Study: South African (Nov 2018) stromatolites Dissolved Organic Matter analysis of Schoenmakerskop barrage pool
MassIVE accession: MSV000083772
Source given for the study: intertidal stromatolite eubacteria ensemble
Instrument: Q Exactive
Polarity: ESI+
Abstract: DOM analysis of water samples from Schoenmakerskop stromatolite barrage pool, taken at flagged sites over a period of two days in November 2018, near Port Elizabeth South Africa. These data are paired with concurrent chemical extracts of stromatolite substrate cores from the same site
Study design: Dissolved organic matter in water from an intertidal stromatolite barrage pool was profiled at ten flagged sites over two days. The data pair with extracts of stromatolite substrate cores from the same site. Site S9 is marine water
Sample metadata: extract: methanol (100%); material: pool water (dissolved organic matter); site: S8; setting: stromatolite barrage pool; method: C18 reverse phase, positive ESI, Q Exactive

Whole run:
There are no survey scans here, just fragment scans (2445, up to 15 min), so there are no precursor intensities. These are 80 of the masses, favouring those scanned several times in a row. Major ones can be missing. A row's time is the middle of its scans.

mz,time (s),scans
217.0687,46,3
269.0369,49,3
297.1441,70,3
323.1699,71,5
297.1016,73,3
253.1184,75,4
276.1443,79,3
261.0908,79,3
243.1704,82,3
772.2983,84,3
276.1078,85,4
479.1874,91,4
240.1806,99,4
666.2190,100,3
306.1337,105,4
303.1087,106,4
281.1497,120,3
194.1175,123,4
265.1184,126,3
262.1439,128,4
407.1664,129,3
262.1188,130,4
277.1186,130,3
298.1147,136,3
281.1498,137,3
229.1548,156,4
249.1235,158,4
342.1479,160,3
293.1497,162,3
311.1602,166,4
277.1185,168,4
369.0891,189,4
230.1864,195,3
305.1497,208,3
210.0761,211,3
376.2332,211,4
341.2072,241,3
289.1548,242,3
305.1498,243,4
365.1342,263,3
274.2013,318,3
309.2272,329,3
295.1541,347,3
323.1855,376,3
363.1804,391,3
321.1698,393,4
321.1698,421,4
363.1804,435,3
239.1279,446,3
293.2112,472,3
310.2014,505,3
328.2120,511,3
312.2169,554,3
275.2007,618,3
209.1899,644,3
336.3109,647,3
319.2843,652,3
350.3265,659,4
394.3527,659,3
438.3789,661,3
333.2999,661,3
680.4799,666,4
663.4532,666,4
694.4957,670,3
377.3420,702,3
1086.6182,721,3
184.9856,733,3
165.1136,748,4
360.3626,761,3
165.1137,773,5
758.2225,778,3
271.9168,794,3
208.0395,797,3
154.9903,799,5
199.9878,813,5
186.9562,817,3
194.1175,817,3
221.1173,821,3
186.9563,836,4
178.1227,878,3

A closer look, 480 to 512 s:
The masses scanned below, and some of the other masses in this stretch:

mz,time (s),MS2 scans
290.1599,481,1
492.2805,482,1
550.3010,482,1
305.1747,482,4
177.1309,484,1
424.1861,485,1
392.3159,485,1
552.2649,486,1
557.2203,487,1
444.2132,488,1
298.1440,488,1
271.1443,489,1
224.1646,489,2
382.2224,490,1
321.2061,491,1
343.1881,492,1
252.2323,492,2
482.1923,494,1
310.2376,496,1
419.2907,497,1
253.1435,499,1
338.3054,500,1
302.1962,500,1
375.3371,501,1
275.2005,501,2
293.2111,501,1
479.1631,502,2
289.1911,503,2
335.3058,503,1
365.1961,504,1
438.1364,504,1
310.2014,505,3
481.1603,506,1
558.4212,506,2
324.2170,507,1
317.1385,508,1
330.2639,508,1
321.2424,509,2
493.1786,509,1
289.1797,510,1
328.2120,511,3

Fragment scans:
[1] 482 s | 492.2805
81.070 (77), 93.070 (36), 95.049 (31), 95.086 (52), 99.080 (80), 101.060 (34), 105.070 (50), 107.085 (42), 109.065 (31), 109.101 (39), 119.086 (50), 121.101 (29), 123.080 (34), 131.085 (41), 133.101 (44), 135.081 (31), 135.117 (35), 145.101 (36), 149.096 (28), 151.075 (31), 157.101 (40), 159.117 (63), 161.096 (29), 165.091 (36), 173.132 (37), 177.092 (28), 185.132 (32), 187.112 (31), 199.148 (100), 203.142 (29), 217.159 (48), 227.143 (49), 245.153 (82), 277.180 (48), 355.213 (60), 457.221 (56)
Composition C23H42NO10+; not identified further.
Peak assignments: 81.070 = C6H9+ | 93.070 = C7H9+ | 95.049 = C6H7O+ | 95.086 = C7H11+ | 99.080 = C6H11O+ | 101.060 = C5H9O2+ | 105.070 = C8H9+ | 107.085 = C8H11+ | 109.065 = C7H9O+ | 109.101 = C8H13+ | 119.086 = C9H11+ | 123.080 = C8H11O+ | 131.085 = C10H11+ | 135.081 = C9H11O+ | 135.117 = C10H15+ | 145.101 = C11H13+ | 149.096 = C10H13O+ | 151.075 = C9H11O2+ | 157.101 = C12H13+ | 159.117 = C12H15+ | 161.096 = C11H13O+ | 165.091 = C10H13O2+ | 173.132 = C13H17+ | 177.092 = C11H13O2+ | 185.132 = C14H17+ | 187.112 = C13H15O+ | 199.148 = C15H19+ | 217.159 = C15H21O+ | 227.143 = C16H19O+ | 245.153 = C16H21O2+ | 355.213 = C22H29NO3+•

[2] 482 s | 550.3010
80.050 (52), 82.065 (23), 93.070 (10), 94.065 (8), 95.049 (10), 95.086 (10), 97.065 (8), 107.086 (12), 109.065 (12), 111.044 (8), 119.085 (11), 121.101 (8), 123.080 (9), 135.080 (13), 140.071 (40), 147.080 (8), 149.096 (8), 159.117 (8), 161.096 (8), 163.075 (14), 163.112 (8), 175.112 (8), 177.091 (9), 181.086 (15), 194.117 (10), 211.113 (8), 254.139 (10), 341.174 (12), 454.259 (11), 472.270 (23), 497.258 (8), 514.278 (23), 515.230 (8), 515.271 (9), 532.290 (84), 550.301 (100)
Composition C29H44NO9+; not identified further.
Peak assignments: 80.050 = C5H6N+ | 82.065 = C5H8N+ | 93.070 = C7H9+ | 94.065 = C6H8N+ | 95.049 = C6H7O+ | 95.086 = C7H11+ | 97.065 = C6H9O+ | 107.086 = C8H11+ | 109.065 = C7H9O+ | 111.044 = C6H7O2+ | 119.085 = C9H11+ | 123.080 = C8H11O+ | 135.080 = C9H11O+ | 140.071 = C7H10NO2+ | 147.080 = C10H11O+ | 149.096 = C10H13O+ | 159.117 = C12H15+ | 161.096 = C11H13O+ | 163.075 = C10H11O2+ | 163.112 = C11H15O+ | 175.112 = C12H15O+ | 177.091 = C11H13O2+ | 181.086 = C10H13O3+ | 194.117 = C11H16NO2+ | 254.139 = C13H20NO4+ | 341.174 = C21H25O4+ | 454.259 = C27H36NO5+ | 472.270 = C27H38NO6+ (loss of C2H6O3) | 514.278 = C29H40NO7+ (loss of 2 H2O) | 532.290 = C29H42NO8+ (loss of H2O) | 550.301 = precursor

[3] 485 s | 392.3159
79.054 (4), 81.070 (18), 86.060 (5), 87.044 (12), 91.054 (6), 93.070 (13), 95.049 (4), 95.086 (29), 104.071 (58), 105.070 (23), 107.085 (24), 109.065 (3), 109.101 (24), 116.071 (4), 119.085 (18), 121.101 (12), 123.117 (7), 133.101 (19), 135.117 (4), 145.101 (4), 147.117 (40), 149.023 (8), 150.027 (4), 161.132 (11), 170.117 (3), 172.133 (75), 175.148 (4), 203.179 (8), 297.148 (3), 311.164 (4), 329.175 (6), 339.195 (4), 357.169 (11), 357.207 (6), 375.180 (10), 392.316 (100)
Composition C24H42NO3+; not identified further.
Peak assignments: 79.054 = C6H7+ | 81.070 = C6H9+ | 86.060 = C4H8NO+ | 87.044 = C4H7O2+ | 91.054 = C7H7+ | 93.070 = C7H9+ | 95.049 = C6H7O+ | 95.086 = C7H11+ | 104.071 = C4H10NO2+ | 105.070 = C8H9+ | 107.085 = C8H11+ | 109.065 = C7H9O+ | 109.101 = C8H13+ | 116.071 = C5H10NO2+ | 119.085 = C9H11+ | 123.117 = C9H15+ | 135.117 = C10H15+ | 145.101 = C11H13+ | 147.117 = C11H15+ | 149.023 = C8H5O3+ | 161.132 = C12H17+ | 170.117 = C9H16NO2+ | 172.133 = C9H18NO2+ | 175.148 = C13H19+ | 203.179 = C15H23+ | 392.316 = precursor

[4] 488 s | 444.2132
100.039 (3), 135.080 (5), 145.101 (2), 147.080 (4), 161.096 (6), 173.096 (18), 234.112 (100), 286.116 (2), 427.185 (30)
Composition C23H30N3O6+; not identified further. Likely class: Benzene and substituted derivatives.
Peak assignments: 135.080 = C9H11O+ | 161.096 = C11H13O+ | 173.096 = C12H13O+ | 234.112 = C13H16NO3+ | 427.185 = C23H27N2O6+ (loss of NH3)

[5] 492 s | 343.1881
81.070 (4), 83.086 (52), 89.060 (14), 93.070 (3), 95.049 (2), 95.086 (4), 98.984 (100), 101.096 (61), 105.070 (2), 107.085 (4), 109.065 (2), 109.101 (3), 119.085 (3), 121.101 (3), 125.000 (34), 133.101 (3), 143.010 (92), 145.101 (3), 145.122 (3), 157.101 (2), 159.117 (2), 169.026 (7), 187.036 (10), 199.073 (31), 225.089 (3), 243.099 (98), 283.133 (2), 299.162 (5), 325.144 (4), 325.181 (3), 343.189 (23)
[M+H]+ of C14H31O7P; best candidate, uncertain: bis(2-butoxyethyl) 2-hydroxyethyl phosphate, CCCCOCCOP(=O)(OCCO)OCCOCCCC. Likely class: Organic phosphoric acids and derivatives.
Peak assignments: 83.086 = C6H11+ | 89.060 = C4H9O2+ | 95.086 = C7H11+ | 98.984 = H4O4P+ | 101.096 = C6H13O+ | 125.000 = C2H6O4P+ | 143.010 = C2H8O5P+ | 169.026 = C4H10O5P+ | 187.036 = C4H12O6P+ | 199.073 = C6H16O5P+ | 243.099 = C8H20O6P+ | 299.162 = C12H28O6P+ (loss of C2H4O) | 343.189 = precursor
Structure candidates for C14H31O7P [M+H]+, most likely first: bis(2-butoxyethyl) 2-hydroxyethyl phosphate, CCCCOCCOP(=O)(OCCO)OCCOCCCC (63%) | CCCCOCCOCCOP(=O)(O)OCCOCCCC (in silico) (5%) | not listed (32%)

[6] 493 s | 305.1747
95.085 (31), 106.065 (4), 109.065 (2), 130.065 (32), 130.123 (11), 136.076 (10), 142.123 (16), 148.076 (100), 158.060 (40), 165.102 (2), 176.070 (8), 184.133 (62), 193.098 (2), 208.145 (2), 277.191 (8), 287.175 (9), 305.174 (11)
Composition C18H25O4+; not identified further. This scan alone may not settle the call. Much of the strong signal is not assigned to this ion.

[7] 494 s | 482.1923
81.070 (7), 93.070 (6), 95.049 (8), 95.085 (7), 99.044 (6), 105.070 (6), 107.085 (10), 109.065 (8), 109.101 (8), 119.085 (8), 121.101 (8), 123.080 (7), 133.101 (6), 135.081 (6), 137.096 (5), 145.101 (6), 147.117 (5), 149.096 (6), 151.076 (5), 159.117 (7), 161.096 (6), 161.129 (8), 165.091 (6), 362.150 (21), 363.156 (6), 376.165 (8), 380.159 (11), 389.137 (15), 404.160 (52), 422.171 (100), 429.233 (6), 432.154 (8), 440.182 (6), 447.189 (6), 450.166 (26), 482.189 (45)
Likely formula C25H27N3O7 ([M+H]+, ion C25H28N3O7+).
Peak assignments: 81.070 = C6H9+ | 93.070 = C7H9+ | 95.049 = C6H7O+ | 95.085 = C7H11+ | 99.044 = C5H7O2+ | 105.070 = C8H9+ | 107.085 = C8H11+ | 109.065 = C7H9O+ | 109.101 = C8H13+ | 119.085 = C9H11+ | 123.080 = C8H11O+ | 135.081 = C9H11O+ | 137.096 = C9H13O+ | 145.101 = C11H13+ | 147.117 = C11H15+ | 149.096 = C10H13O+ | 151.076 = C9H11O2+ | 159.117 = C12H15+ | 161.096 = C11H13O+ | 161.129 = C7H17N2O2+ | 165.091 = C10H13O2+ | 362.150 = C21H20N3O3+ | 376.165 = C22H22N3O3+ | 380.159 = C21H22N3O4+ | 404.160 = C23H22N3O4+ (loss of C2H6O3) | 422.171 = C23H24N3O5+ (loss of C2H4O2) | 432.154 = C24H22N3O5+ | 440.182 = C23H26N3O6+ (loss of C2H2O) | 450.166 = C24H24N3O6+ (loss of CH4O) | 482.189 = precursor

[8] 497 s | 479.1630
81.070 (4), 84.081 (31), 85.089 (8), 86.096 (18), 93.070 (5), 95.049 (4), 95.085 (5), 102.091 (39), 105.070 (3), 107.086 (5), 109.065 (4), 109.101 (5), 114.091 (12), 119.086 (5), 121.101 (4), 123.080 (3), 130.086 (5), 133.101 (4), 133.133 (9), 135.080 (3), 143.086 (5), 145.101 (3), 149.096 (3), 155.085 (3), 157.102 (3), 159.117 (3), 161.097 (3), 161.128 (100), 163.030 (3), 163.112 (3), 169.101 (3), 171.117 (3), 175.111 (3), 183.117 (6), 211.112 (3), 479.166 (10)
Tentative formulas, best first: C26H27N2O5S+, score 0.16. By mass alone: 161.128 C7H17N2O2+, 133.133 C6H17N2O+, 130.086 C6H12NO2+, 114.091 C6H12NO+, 102.091 C5H12NO+, 86.096 C5H12N+, 84.081 C5H10N+. Possible markers: 86.096 (leucine or isoleucine immonium), 84.081 (lysine or pipecolate immonium).

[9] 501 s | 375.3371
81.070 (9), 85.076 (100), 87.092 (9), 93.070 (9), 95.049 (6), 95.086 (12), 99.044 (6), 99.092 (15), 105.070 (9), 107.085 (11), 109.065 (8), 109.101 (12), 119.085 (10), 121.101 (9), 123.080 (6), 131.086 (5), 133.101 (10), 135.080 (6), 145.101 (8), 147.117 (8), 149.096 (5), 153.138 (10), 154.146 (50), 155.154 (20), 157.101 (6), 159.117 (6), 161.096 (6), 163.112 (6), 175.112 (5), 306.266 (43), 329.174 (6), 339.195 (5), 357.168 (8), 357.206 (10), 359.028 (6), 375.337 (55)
Ion formula probably C24H43N2O+.
Peak assignments: 81.070 = C6H9+ | 85.076 = C4H9N2+ | 87.092 = C4H11N2+ | 93.070 = C7H9+ | 95.049 = C6H7O+ | 95.086 = C7H11+ | 99.092 = C5H11N2+ | 105.070 = C8H9+ | 107.085 = C8H11+ | 109.065 = C7H9O+ | 109.101 = C8H13+ | 119.085 = C9H11+ | 123.080 = C8H11O+ | 131.086 = C10H11+ | 135.080 = C9H11O+ | 145.101 = C11H13+ | 147.117 = C11H15+ | 149.096 = C10H13O+ | 153.138 = C9H17N2+ | 155.154 = C9H19N2+ | 157.101 = C12H13+ | 159.117 = C12H15+ | 161.096 = C11H13O+ | 163.112 = C11H15O+ | 175.112 = C12H15O+ | 306.266 = C19H34N2O+• | 375.337 = precursor

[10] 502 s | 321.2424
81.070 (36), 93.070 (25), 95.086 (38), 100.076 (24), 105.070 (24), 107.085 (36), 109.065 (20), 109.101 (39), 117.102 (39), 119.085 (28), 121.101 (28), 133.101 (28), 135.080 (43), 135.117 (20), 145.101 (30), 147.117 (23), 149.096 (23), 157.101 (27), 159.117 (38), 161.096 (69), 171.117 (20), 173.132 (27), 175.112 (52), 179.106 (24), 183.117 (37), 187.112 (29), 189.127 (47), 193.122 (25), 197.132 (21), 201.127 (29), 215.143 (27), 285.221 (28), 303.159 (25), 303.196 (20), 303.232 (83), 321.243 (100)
Likely formula C20H32O3 ([M+H]+, ion C20H33O3+).
Peak assignments: 81.070 = C6H9+ | 93.070 = C7H9+ | 95.086 = C7H11+ | 105.070 = C8H9+ | 107.085 = C8H11+ | 109.065 = C7H9O+ | 109.101 = C8H13+ | 119.085 = C9H11+ | 135.080 = C9H11O+ | 135.117 = C10H15+ | 145.101 = C11H13+ | 147.117 = C11H15+ | 149.096 = C10H13O+ | 157.101 = C12H13+ | 159.117 = C12H15+ | 161.096 = C11H13O+ | 171.117 = C13H15+ | 173.132 = C13H17+ | 175.112 = C12H15O+ | 179.106 = C11H15O2+ | 189.127 = C13H17O+ | 193.122 = C12H17O2+ | 285.221 = C20H29O+ (loss of 2 H2O) | 303.232 = C20H31O2+ (loss of H2O) | 321.243 = precursor

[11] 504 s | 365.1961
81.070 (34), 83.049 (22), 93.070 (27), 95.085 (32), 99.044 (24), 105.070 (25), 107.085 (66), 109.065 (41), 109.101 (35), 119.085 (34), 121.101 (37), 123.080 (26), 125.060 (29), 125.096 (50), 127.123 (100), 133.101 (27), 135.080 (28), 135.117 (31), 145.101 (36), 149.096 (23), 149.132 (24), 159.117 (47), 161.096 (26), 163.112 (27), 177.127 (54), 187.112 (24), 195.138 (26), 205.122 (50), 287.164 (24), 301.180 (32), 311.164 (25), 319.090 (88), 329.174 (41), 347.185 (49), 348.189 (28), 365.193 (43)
Likely formula C20H28O6 ([M+H]+, ion C20H29O6+).
Peak assignments: 81.070 = C6H9+ | 83.049 = C5H7O+ | 93.070 = C7H9+ | 95.085 = C7H11+ | 99.044 = C5H7O2+ | 105.070 = C8H9+ | 107.085 = C8H11+ | 109.065 = C7H9O+ | 109.101 = C8H13+ | 119.085 = C9H11+ | 123.080 = C8H11O+ | 125.060 = C7H9O2+ | 125.096 = C8H13O+ | 135.080 = C9H11O+ | 135.117 = C10H15+ | 145.101 = C11H13+ | 149.096 = C10H13O+ | 149.132 = C11H17+ | 159.117 = C12H15+ | 161.096 = C11H13O+ | 163.112 = C11H15O+ | 177.127 = C12H17O+ | 187.112 = C13H15O+ | 195.138 = C12H19O2+ | 205.122 = C13H17O2+ | 287.164 = C18H23O3+ (loss of C2H6O3) | 301.180 = C19H25O3+ (loss of CH2O2 + H2O) | 311.164 = C20H23O3+ (loss of 3 H2O) | 329.174 = C20H25O4+ (loss of 2 H2O) | 347.185 = C20H27O5+ (loss of H2O) | 365.193 = precursor

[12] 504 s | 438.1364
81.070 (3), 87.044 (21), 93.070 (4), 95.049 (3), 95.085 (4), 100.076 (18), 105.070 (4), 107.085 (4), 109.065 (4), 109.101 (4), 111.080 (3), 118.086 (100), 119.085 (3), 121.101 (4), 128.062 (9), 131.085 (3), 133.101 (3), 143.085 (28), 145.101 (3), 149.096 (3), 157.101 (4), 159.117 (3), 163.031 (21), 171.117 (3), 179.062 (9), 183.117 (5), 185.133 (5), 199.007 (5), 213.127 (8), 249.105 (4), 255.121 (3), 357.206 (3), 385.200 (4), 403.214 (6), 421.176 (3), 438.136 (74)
By mass alone: 143.085 C11H11+, 118.086 C5H12NO2+, 100.076 C5H10NO+, 87.044 C4H7O2+.

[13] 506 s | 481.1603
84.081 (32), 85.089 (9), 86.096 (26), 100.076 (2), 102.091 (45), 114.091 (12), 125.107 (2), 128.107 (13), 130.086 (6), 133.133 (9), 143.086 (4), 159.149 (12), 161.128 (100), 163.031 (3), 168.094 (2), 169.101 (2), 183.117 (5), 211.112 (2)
Tentative formulas, best first: C25H25N2O8+, score 0.58. If C25H25N2O8+: assigned ions: 183.117 C14H15+, 130.086 C6H12NO2+, 128.107 C7H14NO+, 114.091 C6H12NO+, 102.091 C5H12NO+, 86.096 C5H12N+, 84.081 C5H10N+.

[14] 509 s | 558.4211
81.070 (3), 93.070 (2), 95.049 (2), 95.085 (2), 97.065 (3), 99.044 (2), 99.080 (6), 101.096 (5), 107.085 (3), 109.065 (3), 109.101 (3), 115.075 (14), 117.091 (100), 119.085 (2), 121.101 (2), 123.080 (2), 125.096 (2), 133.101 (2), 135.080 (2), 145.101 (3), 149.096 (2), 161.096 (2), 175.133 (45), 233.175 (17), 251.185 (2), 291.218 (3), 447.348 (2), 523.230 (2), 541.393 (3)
[M+NH4]+ of C27H56O10; best candidate, uncertain: PPG (9), CC(O)COC(C)COC(C)COC(C)COC(C)COC(C)COC(C)COC(C)COC(C)CO. Likely class: Organooxygen compounds.
Peak assignments: 99.080 = C6H11O+ | 101.096 = C6H13O+ | 115.075 = C6H11O2+ | 117.091 = C6H13O2+ | 175.133 = C9H19O3+ | 233.175 = C12H25O4+
Structure candidates for C27H56O10 [M+NH4]+, most likely first: PPG (9), CC(O)COC(C)COC(C)COC(C)COC(C)COC(C)COC(C)COC(C)COC(C)CO (65%) | not listed (35%)

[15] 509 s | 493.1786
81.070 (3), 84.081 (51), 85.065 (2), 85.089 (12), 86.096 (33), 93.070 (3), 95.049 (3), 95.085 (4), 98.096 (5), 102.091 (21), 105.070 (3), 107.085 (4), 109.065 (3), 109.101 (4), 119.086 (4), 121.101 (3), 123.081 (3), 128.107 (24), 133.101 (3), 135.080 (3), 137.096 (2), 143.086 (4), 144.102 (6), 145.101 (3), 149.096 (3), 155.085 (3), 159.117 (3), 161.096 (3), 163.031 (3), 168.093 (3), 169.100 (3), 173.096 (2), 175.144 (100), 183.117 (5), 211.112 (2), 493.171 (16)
Tentative formulas, best first: C18H29N4O12+, score 0.11; C27H29N2O5S+, score 0.09. By mass alone: 144.102 C7H14NO2+, 128.107 C7H14NO+, 102.091 C5H12NO+, 86.096 C5H12N+, 84.081 C5H10N+. Possible markers: 86.096 (leucine or isoleucine immonium), 84.081 (lysine or pipecolate immonium).

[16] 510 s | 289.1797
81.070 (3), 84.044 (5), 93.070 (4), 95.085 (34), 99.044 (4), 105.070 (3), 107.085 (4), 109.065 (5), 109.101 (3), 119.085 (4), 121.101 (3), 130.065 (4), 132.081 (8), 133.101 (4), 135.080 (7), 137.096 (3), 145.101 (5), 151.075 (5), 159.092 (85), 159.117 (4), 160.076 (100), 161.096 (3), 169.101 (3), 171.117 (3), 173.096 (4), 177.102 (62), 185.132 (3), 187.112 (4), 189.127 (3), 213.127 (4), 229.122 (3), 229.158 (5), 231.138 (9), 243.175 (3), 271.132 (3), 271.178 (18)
Composition C18H25O3+; not identified further. This scan alone may not settle the call. Much of the strong signal is not assigned to this ion.

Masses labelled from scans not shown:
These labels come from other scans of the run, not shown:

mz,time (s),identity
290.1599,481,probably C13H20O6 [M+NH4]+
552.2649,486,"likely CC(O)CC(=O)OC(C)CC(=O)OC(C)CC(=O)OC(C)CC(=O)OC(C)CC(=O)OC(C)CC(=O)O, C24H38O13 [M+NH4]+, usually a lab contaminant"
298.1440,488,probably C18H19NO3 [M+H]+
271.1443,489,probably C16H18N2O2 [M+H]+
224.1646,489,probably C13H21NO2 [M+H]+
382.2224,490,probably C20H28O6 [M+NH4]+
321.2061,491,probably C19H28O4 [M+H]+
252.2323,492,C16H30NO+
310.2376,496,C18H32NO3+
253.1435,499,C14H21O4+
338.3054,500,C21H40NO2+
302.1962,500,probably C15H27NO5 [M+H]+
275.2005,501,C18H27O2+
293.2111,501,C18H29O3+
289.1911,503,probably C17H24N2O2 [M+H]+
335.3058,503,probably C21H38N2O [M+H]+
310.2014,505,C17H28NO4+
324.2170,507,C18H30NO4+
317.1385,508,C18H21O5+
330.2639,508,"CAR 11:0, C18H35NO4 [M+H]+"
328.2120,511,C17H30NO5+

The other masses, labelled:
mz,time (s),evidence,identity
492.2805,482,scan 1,C23H42NO10+
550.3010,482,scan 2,C29H44NO9+
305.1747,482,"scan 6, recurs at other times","probably C18H25O4+ (the spectrum may be mixed) (perhaps background, or a peak's tail)"
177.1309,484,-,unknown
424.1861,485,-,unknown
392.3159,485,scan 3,C24H42NO3+
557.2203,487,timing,"probably [M+Na]+ of the molecule that gives 552.2649 (C24H38O13), usually a lab contaminant"
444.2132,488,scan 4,C23H30N3O6+
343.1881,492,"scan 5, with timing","tentatively bis(2-butoxyethyl) 2-hydroxyethyl phosphate, C14H31O7P [M+H]+, usually a lab contaminant, though it may just be [M+Na]+ of the molecule that gives 321.2061 (C19H28O4)"
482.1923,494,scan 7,probably C25H27N3O7 [M+H]+
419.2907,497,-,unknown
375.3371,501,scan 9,tentatively C24H43N2O+
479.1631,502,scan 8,unknown
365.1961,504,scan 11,probably C20H28O6 [M+H]+
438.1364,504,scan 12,unknown
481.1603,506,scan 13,unknown
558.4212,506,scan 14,"tentatively PPG (9), C27H56O10 [M+NH4]+, usually a lab contaminant"
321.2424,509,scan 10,probably C20H32O3 [M+H]+
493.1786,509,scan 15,unknown
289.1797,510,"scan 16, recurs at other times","probably C18H25O3+ (the spectrum may be mixed) (perhaps background, or a peak's tail)"

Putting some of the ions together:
- At 486 s, 2 masses probably come from one molecule, likely CC(O)CC(=O)OC(C)CC(=O)OC(C)CC(=O)OC(C)CC(=O)OC(C)CC(=O)OC(C)CC(=O)O (C24H38O13), usually a lab contaminant: 552.2649 [M+NH4]+ and 557.2203 [M+Na]+.